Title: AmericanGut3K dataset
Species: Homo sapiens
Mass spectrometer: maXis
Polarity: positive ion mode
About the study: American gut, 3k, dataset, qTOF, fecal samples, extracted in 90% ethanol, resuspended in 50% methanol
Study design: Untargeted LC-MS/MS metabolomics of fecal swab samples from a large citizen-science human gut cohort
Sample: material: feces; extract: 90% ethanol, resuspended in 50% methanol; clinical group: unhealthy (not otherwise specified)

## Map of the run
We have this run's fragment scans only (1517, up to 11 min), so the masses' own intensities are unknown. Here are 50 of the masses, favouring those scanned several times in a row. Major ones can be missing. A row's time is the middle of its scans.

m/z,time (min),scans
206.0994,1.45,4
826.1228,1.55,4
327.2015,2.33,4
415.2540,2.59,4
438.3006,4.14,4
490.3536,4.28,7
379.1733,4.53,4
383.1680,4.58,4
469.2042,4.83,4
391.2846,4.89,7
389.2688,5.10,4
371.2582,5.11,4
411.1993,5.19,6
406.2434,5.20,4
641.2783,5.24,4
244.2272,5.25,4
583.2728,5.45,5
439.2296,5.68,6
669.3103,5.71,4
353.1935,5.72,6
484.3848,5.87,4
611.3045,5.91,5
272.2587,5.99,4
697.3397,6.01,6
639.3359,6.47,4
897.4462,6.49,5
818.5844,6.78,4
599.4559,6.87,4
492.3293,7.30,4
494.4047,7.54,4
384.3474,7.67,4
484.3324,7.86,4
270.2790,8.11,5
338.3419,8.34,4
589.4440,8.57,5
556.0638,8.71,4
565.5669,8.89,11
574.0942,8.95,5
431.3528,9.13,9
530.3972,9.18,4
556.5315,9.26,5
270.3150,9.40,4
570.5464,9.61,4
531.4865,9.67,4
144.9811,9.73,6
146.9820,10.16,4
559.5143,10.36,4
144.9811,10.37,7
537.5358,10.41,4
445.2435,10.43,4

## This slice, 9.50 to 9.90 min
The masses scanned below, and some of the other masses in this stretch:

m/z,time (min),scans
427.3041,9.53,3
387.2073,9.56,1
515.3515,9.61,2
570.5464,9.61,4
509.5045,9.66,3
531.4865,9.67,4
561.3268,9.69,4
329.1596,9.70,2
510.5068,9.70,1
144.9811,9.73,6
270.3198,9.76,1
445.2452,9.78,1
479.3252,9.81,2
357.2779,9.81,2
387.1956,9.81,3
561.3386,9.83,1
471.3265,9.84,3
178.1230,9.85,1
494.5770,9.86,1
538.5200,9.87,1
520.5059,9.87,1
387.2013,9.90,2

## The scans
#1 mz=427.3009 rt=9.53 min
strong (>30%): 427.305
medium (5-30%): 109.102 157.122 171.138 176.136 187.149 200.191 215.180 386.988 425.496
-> Ion formula probably C22H44NaO6+. This scan alone may not settle the call.

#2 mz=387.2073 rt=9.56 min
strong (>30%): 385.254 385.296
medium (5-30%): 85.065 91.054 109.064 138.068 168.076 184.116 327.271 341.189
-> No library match. No formula scored well. Low-mass fragments fit 168.076 C7H10N3O2+, 91.054 C7H7+.

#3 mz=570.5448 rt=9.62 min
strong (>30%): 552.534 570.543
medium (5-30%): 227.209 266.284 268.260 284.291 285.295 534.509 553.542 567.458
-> Probably Cer 35:0;O3, C35H71NO4, as [M+H]+.

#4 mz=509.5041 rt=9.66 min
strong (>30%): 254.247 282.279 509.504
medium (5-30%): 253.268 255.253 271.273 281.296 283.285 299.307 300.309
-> Ion formula probably C32H65N2O2+. This scan alone may not settle the call.
Possible structures for C32H64N2O2 [M+H]+ (probability):
- N-[2-(tetradecanoylamino)ethyl]hexadecanamide, CCCCCCCCCCCCCCCC(=O)NCCNC(=O)CCCCCCCCCCCCC: 0.09
- N-[4-(tetradecanoylamino)butyl]tetradecanamide, CCCCCCCCCCCCCC(=O)NCCCCNC(=O)CCCCCCCCCCCCC: 0.03
- none of these: 0.88
Peak assignments:
- m/z 254.247 C16H32NO+
- m/z 271.273 C16H35N2O+
- m/z 281.296 C18H37N2+
- m/z 282.279 C18H36NO+
- m/z 509.504 C32H65N2O2+ precursor

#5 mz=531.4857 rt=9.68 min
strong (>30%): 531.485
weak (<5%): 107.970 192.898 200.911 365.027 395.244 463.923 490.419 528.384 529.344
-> Ion formula probably C32H64N2NaO2+. This ion alone may not settle the call.

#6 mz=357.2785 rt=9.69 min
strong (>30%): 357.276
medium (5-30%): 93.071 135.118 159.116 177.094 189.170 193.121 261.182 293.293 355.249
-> Ion formula C24H37O2+; adduct and structure open. This scan alone may not settle the call.

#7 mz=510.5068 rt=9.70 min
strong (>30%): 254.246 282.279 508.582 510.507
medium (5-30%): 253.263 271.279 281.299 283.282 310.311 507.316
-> Ion formula probably C32H65N2O2+. What was isolated is the M+1 isotope of that ion.

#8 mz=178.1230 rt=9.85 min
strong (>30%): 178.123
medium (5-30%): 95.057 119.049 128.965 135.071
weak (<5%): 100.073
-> Ion formula probably C11H16NO+.

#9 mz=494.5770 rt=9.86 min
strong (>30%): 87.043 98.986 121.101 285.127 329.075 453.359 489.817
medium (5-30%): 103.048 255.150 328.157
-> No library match. No formula scored well. Low-mass fragments fit 121.101 C9H13+.

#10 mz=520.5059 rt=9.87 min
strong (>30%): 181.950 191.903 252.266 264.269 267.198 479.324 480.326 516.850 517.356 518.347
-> Ion formula C34H66NO2+; adduct and structure open. This scan alone may not settle the call. Some main peaks are unassigned, so the spectrum may be mixed.

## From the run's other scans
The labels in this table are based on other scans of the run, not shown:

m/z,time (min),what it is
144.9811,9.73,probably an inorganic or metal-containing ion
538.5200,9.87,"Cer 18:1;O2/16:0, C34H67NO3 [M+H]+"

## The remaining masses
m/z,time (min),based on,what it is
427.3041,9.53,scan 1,tentatively C22H44NaO6+
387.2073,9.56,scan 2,unassigned
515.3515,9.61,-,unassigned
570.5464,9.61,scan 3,"likely Cer 35:0;O3, C35H71NO4 [M+H]+"
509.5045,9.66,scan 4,tentatively C32H65N2O2+
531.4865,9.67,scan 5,tentatively C32H64N2NaO2+
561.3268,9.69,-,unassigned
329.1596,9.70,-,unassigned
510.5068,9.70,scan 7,perhaps an isotope peak of C32H65N2O2+
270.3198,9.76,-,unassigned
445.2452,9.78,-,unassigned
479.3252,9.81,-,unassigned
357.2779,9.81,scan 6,probably C24H37O2+
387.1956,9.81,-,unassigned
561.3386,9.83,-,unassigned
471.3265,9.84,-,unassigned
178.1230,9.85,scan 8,tentatively C11H16NO+
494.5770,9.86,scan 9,unassigned
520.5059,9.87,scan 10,probably C34H66NO2+ (the spectrum may be mixed)
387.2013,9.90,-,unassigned